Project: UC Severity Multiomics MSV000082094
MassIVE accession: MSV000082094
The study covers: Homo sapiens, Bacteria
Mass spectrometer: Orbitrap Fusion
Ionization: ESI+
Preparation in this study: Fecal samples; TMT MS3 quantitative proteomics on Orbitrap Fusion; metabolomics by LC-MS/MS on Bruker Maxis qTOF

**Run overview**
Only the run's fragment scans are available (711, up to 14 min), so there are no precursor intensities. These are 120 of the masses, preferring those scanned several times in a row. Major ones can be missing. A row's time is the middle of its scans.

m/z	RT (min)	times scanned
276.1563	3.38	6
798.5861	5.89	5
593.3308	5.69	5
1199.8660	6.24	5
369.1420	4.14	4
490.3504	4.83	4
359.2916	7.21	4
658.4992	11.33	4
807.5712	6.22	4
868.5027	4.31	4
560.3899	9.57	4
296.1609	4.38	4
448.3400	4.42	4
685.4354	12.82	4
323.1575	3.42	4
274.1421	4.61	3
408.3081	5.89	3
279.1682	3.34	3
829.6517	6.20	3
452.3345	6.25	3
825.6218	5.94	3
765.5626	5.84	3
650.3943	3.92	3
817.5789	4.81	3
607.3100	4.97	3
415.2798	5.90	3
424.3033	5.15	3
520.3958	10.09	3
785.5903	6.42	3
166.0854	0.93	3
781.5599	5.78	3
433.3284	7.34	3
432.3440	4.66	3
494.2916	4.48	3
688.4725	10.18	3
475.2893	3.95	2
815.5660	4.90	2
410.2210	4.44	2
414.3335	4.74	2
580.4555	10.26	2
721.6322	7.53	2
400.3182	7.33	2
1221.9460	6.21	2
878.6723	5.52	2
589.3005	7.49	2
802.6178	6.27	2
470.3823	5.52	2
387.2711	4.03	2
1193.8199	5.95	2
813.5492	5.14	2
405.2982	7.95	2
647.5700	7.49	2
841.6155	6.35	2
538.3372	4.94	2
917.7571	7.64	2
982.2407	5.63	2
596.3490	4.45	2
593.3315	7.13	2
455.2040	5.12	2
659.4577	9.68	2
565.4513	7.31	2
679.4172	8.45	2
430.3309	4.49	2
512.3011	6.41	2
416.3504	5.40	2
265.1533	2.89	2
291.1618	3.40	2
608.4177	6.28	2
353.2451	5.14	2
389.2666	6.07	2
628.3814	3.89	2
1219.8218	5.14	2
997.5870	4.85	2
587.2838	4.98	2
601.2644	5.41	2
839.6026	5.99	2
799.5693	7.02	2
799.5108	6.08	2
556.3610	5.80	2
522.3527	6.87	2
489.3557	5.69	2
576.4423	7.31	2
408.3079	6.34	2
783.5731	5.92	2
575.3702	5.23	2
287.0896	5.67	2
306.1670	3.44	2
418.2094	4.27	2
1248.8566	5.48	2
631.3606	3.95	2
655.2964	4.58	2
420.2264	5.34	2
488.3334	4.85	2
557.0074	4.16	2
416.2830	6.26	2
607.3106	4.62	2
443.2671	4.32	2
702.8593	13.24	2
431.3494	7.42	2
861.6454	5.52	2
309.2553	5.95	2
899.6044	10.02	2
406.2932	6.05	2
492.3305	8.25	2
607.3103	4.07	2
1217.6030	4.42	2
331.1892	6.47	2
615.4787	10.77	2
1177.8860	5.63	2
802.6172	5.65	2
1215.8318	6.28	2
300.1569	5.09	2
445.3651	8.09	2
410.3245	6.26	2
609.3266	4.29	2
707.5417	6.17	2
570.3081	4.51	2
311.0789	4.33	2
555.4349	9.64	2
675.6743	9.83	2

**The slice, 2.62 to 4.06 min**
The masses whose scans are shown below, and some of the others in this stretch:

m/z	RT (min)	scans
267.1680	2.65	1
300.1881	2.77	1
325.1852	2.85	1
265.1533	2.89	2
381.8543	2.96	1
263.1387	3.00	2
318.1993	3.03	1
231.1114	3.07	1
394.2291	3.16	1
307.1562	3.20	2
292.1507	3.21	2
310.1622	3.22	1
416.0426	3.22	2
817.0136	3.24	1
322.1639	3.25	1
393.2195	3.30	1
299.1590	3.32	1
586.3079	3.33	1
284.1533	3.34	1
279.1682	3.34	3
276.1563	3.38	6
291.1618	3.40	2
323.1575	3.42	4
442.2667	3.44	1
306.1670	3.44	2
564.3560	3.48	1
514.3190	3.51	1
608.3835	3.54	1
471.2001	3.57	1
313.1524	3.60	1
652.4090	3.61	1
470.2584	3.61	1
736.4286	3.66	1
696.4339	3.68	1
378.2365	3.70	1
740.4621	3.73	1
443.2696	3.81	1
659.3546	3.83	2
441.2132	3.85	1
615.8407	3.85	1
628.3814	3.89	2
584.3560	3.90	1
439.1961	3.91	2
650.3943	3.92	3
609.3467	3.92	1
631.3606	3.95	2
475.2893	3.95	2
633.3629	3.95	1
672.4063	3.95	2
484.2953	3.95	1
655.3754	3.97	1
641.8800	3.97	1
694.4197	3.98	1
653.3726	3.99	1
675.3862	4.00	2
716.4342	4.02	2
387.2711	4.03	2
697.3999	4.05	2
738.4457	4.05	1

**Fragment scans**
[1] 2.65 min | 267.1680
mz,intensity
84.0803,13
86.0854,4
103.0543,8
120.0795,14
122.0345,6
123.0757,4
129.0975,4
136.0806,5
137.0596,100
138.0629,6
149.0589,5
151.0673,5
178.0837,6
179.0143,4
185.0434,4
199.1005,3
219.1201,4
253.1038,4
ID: Small ions: 120.0795 C8H10N+, 84.0803 C5H10N+. Candidate ion formulas, none certain: C14H23N2O3+ 0.16.

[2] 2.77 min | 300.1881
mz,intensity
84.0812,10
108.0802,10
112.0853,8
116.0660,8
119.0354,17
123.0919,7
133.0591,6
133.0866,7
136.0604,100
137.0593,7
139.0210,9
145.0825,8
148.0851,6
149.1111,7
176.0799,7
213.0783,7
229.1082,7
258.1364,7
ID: Small ions: 84.0812 C5H10N+.

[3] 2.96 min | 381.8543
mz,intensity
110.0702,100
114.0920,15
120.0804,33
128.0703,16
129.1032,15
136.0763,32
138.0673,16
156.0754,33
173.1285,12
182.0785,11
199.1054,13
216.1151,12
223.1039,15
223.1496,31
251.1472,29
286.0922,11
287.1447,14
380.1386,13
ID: Small ions: 156.0754 C6H10N3O2+, 128.0703 C6H10NO2+, 120.0804 C8H10N+, 110.0702 C5H8N3+. Commonly read as 120.0804 (phenylalanine immonium), 110.0702 (histidine immonium), though other structures fit.

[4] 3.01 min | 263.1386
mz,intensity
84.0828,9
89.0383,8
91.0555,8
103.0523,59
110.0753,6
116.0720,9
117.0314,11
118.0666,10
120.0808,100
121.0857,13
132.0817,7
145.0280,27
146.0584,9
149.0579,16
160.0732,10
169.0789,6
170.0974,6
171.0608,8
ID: Ion C14H19N2O3+, likely [M+H]+ of C14H18N2O3; structure open. Class: Carboxylic acids and derivatives.
Peak formulas, by exact mass:
89.0383 C7H5+
120.0808 C8H10N+
145.0280 C9H5O2+
146.0584 C9H8NO+

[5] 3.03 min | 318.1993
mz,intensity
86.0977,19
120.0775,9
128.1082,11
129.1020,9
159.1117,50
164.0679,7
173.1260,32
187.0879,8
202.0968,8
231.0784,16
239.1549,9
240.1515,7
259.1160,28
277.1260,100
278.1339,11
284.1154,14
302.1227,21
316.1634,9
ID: No confident match or formula.

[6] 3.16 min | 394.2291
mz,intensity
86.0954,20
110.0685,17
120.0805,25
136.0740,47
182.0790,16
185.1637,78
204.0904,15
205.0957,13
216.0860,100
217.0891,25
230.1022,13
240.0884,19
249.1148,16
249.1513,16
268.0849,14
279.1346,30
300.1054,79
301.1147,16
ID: Small ions: 120.0805 C8H10N+, 86.0954 C5H12N+. Commonly read as 120.0805 (phenylalanine immonium), 86.0954 (leucine or isoleucine immonium), though other structures fit.

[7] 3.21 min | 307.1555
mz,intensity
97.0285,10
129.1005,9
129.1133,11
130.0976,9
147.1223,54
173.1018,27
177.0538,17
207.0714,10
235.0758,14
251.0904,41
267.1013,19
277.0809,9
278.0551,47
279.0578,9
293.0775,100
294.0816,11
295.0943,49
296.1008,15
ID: Reads as metal adduct ion.

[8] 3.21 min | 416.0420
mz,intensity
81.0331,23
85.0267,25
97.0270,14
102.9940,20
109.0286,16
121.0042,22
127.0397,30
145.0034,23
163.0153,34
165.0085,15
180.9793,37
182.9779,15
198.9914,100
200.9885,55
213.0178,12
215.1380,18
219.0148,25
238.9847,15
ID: Small ions: 109.0286 C6H5O2+.

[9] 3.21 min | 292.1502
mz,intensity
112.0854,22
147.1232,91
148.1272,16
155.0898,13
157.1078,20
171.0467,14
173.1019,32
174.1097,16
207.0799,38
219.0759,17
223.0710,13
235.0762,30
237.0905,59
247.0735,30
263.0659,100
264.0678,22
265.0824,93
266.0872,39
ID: Small ions: 173.1019 C6H13N4O2+, 147.1232 C5H15N4O+.

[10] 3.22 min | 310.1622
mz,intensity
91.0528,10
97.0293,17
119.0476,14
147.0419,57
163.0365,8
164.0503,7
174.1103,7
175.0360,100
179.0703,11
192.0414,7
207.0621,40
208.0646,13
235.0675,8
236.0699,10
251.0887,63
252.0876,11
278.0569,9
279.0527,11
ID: Ion formula C16H24NO5+; adduct and structure open. Much of the strong signal is not assigned to this ion.

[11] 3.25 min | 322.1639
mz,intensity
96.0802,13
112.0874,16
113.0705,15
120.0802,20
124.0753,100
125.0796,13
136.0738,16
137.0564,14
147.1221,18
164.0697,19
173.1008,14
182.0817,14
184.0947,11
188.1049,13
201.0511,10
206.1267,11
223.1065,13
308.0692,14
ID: Small ions: 124.0753 C7H10NO+, 120.0802 C8H10N+, 113.0705 C5H9N2O+, 96.0802 C6H10N+. Commonly read as 120.0802 (phenylalanine immonium), though other structures fit.

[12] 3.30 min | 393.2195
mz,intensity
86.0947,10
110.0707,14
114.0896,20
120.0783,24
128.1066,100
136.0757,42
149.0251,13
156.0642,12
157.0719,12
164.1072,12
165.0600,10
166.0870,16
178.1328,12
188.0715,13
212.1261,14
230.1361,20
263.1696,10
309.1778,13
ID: Small ions: 136.0757 C8H10NO+, 128.1066 C7H14NO+. Commonly read as 136.0757 (tyrosine immonium), though other structures fit.

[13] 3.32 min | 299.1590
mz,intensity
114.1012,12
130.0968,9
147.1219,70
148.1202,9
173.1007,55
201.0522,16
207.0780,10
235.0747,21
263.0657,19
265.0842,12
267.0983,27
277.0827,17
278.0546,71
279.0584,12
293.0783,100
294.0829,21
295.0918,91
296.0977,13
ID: Small ions: 114.1012 C5H12N3+.

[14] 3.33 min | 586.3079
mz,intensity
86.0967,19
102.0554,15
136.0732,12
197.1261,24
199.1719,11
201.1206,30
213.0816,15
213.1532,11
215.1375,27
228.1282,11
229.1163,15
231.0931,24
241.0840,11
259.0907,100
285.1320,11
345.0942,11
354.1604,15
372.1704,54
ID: Small ions: 86.0967 C5H12N+. Commonly read as 86.0967 (leucine or isoleucine immonium), though other structures fit.

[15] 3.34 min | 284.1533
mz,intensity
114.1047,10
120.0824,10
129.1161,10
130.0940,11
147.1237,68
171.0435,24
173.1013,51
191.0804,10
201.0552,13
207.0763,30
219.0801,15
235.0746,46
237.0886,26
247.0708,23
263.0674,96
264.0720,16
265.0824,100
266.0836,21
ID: Small ions: 147.1237 C5H15N4O+.

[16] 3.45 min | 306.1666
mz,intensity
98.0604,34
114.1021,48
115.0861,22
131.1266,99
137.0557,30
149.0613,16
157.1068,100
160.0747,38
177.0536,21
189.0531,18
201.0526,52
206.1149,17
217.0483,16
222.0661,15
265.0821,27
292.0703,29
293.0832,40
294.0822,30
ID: Small ions: 157.1068 C6H13N4O+, 115.0861 C5H11N2O+, 98.0604 C5H8NO+.

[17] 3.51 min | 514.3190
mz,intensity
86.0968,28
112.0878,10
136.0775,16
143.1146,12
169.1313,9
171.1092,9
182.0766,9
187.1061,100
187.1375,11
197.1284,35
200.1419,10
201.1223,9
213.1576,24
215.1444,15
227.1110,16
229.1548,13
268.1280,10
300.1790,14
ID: Best ion formula, uncertain: C24H44N5O7+. A better scan would help confirm this.
Peak formulas, by exact mass:
86.0968 C5H12N+
182.0766 C4H12N3O5+
187.1061 C8H15N2O3+
197.1284 C10H17N2O2+
200.1419 C14H18N+
201.1223 C9H17N2O3+
213.1576 C11H21N2O2+
227.1110 C8H19O7+
229.1548 C11H21N2O3+
268.1280 C12H18N3O4+
300.1790 C15H26NO5+

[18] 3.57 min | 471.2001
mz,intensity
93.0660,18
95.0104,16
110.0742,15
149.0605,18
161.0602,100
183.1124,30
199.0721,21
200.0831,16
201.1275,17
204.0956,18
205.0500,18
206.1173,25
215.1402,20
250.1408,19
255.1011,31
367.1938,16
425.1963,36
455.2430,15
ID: Mass differences fit CH2O2 to 425.1963.

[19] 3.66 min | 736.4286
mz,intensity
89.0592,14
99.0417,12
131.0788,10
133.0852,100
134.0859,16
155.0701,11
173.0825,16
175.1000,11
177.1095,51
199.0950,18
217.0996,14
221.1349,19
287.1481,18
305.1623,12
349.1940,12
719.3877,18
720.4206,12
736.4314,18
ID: Small ions: 155.0701 C8H11O3+, 89.0592 C4H9O2+.

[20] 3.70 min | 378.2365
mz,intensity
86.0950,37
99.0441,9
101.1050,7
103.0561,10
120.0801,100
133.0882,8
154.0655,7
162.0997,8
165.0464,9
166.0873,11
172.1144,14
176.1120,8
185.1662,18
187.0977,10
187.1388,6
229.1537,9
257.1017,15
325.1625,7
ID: Ion C20H32N3O4+, likely [M+H]+ of C20H31N3O4; structure open.
Ranked candidates for C20H31N3O4 [M+H]+:
Leu-Val-Phe, CC(C)CC(N)C(=O)NC(C(=O)NC(Cc1ccccc1)C(=O)O)C(C)C (0.15)
Phe-Val-Ile, CCC(C)C(NC(=O)C(NC(=O)C(N)Cc1ccccc1)C(C)C)C(=O)O (0.04)
Phe-Leu-Val, CC(C)CC(NC(=O)C(N)Cc1ccccc1)C(=O)NC(C(=O)O)C(C)C (0.04)
Phe-Ile-Val, CCC(C)C(NC(=O)C(N)Cc1ccccc1)C(=O)NC(C(=O)O)C(C)C (0.04)
something else (0.73)
Peak formulas, by exact mass:
86.0950 C5H12N+
99.0441 C5H7O2+
120.0801 C8H10N+
229.1537 C11H21N2O3+

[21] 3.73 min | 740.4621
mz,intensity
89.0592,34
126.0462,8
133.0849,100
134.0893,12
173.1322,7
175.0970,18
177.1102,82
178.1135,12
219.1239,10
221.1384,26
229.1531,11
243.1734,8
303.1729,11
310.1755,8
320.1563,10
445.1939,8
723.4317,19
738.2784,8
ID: Likely HO-PEG16-OH, OCCOCCOCCOCCOCCOCCOCCOCCOCCOCCOCCOCCOCCOCCOCCOCCO or a close isomer (C32H66O17, [M+NH4]+).
Ranked candidates for C32H66O17 [M+NH4]+:
HO-PEG16-OH, OCCOCCOCCOCCOCCOCCOCCOCCOCCOCCOCCOCCOCCOCCOCCOCCO (0.47)
something else (0.53)
Peak formulas, by exact mass:
89.0592 C4H9O2+
133.0849 C6H13O3+
173.1322 C13H17+
177.1102 C8H17O4+
219.1239 C13H17NO2+•
221.1384 C10H21O5+
243.1734 C17H23O+
303.1729 C22H23O+
723.4317 C32H67O17+

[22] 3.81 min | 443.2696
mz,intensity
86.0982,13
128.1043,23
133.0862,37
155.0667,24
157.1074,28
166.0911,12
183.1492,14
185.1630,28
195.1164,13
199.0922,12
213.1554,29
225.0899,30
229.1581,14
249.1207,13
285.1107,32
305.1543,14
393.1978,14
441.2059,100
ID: Small ions: 133.0862 C6H13O3+. Commonly read as 133.0862 (polyethylene glycol unit), though other structures fit.

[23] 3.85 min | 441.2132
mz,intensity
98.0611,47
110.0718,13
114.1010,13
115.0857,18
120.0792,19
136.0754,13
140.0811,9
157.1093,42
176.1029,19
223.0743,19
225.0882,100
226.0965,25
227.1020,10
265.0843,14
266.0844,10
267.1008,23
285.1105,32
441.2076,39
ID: Small ions: 136.0754 C8H10NO+, 115.0857 C5H11N2O+, 114.1010 C5H12N3+.

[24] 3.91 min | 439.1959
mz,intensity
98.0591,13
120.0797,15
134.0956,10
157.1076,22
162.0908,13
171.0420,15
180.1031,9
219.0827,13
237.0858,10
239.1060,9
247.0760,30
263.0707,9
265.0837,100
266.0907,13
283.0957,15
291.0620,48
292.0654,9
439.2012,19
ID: Ion C23H27N4O5+, likely [M+H]+ of C23H26N4O5; structure open. A better scan would help confirm this.
Ranked candidates for C23H26N4O5 [M+H]+:
NC(N)=NCCCCNC(=O)C1c2cc(C=CC(=O)O)ccc2OC1c1ccc(O)cc1 (0.27)
NC(N)=NCCCCNC(=O)C=Cc1ccc2c(c1)C(C(=O)O)C(c1ccc(O)cc1)O2 (0.05)
N=C(N)NCCCCNC(=O)C1C(=Cc2ccc(O)cc2)C(=O)OC1c1ccc(O)cc1 (in silico) (0.03)
something else (0.65)
Peak formulas, by exact mass:
98.0591 C5H8NO+
120.0797 C8H10N+
134.0956 C9H12N+
157.1076 C6H13N4O+
162.0908 C10H12NO+
171.0420 C9H5N3O+•
237.0858 C11H13N2O4+
239.1060 C16H15O2+
265.0837 C17H13O3+
266.0907 C15H12N3O2+
283.0957 C17H15O4+

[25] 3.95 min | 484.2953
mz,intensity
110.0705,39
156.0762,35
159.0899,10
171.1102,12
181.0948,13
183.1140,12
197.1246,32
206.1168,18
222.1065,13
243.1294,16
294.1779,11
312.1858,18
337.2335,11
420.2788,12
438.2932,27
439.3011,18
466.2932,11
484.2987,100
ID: Mass differences fit CH2O2 + H2O to 420.2788. Small ions: 159.0899 C10H11N2+. Commonly read as 159.0899 (tryptophan immonium), though other structures fit.

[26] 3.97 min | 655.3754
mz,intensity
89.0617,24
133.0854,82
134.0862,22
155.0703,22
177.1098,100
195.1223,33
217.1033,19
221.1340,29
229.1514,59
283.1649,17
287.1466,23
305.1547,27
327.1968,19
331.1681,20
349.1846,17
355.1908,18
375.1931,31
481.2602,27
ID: Small ions: 155.0703 C8H11O3+, 133.0854 C6H13O3+. Commonly read as 133.0854 (polyethylene glycol unit), though other structures fit.

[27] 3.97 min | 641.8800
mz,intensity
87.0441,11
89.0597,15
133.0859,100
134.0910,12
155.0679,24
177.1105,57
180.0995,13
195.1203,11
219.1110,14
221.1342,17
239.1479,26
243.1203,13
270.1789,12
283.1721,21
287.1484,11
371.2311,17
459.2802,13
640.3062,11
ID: Small ions: 133.0859 C6H13O3+, 89.0597 C4H9O2+, 87.0441 C4H7O2+. Commonly read as 133.0859 (polyethylene glycol unit), though other structures fit.

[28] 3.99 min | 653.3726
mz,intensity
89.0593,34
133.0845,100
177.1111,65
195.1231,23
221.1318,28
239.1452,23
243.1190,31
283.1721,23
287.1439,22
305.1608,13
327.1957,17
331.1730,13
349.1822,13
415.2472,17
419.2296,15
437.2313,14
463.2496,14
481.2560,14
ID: Small ions: 89.0593 C4H9O2+. Commonly read as 89.0593 (polyethylene glycol unit), though other structures fit.

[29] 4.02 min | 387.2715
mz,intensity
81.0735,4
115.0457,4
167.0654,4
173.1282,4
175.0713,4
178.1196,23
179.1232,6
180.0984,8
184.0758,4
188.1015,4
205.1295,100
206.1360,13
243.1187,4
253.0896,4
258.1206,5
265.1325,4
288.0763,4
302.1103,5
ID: Ion formula C20H36N4NaO2+; adduct and structure open. A better scan would help confirm this.
Peak formulas, by exact mass:
178.1196 C9H17NNaO+
180.0984 C8H15NNaO2+
184.0758 C12H10NO+
205.1295 C10H18N2NaO+
258.1206 C12H17N3NaO2+

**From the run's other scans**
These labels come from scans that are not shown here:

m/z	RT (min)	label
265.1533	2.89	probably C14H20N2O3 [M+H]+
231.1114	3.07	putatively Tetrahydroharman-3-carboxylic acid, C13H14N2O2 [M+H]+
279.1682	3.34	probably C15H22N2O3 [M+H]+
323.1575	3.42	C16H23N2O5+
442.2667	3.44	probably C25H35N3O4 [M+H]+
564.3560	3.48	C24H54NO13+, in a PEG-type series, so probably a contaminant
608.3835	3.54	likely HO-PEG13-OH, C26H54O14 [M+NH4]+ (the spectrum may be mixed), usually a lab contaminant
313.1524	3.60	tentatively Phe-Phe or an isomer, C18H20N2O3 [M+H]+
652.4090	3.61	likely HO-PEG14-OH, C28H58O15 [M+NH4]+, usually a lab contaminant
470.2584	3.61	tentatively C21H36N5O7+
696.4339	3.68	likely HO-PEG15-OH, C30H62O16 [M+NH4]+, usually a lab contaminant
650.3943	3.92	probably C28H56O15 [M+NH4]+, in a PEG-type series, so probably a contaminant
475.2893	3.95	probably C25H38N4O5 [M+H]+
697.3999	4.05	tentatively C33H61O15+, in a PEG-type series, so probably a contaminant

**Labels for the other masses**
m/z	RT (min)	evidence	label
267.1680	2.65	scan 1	unknown
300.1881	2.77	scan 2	unknown
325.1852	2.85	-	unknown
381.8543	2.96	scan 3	unknown
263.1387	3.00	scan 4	probably C14H18N2O3 [M+H]+
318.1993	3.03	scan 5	unknown
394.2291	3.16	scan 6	unknown
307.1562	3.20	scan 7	probably a metal adduct ion
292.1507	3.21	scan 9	unknown
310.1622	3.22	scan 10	probably C16H24NO5+ (the spectrum may be mixed)
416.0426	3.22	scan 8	unknown
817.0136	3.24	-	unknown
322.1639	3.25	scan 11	unknown
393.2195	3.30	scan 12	unknown
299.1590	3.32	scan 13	unknown
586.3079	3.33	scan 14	unknown
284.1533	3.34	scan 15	unknown
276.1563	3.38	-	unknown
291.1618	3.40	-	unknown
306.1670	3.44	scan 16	unknown
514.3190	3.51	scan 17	tentatively C24H44N5O7+
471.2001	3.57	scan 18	unknown
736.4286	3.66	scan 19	unknown
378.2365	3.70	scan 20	probably C20H31N3O4 [M+H]+
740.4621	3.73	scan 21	likely HO-PEG16-OH or an isomer, C32H66O17 [M+NH4]+, usually a lab contaminant
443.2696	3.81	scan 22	unknown
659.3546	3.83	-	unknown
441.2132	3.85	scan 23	unknown
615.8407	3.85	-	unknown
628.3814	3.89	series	likely a PEG-type polymer or detergent, in a series 44.026 Da apart in neutral mass
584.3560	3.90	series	likely a PEG-type polymer or detergent, in a series 44.026 Da apart in neutral mass
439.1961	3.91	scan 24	probably C23H26N4O5 [M+H]+
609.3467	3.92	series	likely a PEG-type polymer or detergent, in a series 44.026 Da apart in neutral mass
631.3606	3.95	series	likely a PEG-type polymer or detergent, in a series 44.026 Da apart in neutral mass
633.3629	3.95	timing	probably [M+H]+ of the molecule that gives 650.3943 (C28H56O15), in a PEG-type series, so probably a contaminant
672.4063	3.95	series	likely a PEG-type polymer or detergent, in a series 44.026 Da apart in neutral mass
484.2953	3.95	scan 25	unknown
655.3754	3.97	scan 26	unknown
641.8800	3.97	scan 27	unknown
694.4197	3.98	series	likely a PEG-type polymer or detergent, in a series 44.026 Da apart in neutral mass
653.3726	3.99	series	likely a PEG-type polymer or detergent, in a series 44.026 Da apart in neutral mass
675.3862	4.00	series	likely a PEG-type polymer or detergent, in a series 44.026 Da apart in neutral mass
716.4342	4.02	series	likely a PEG-type polymer or detergent, in a series 44.026 Da apart in neutral mass
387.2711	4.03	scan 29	probably C20H36N4NaO2+
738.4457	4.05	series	likely a PEG-type polymer or detergent, in a series 44.026 Da apart in neutral mass

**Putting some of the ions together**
- At 3.92 min, 2 masses probably come from one molecule, C28H56O15, in a PEG-type series, so probably a contaminant: 650.3943 [M+NH4]+ and 633.3629 [M+H]+.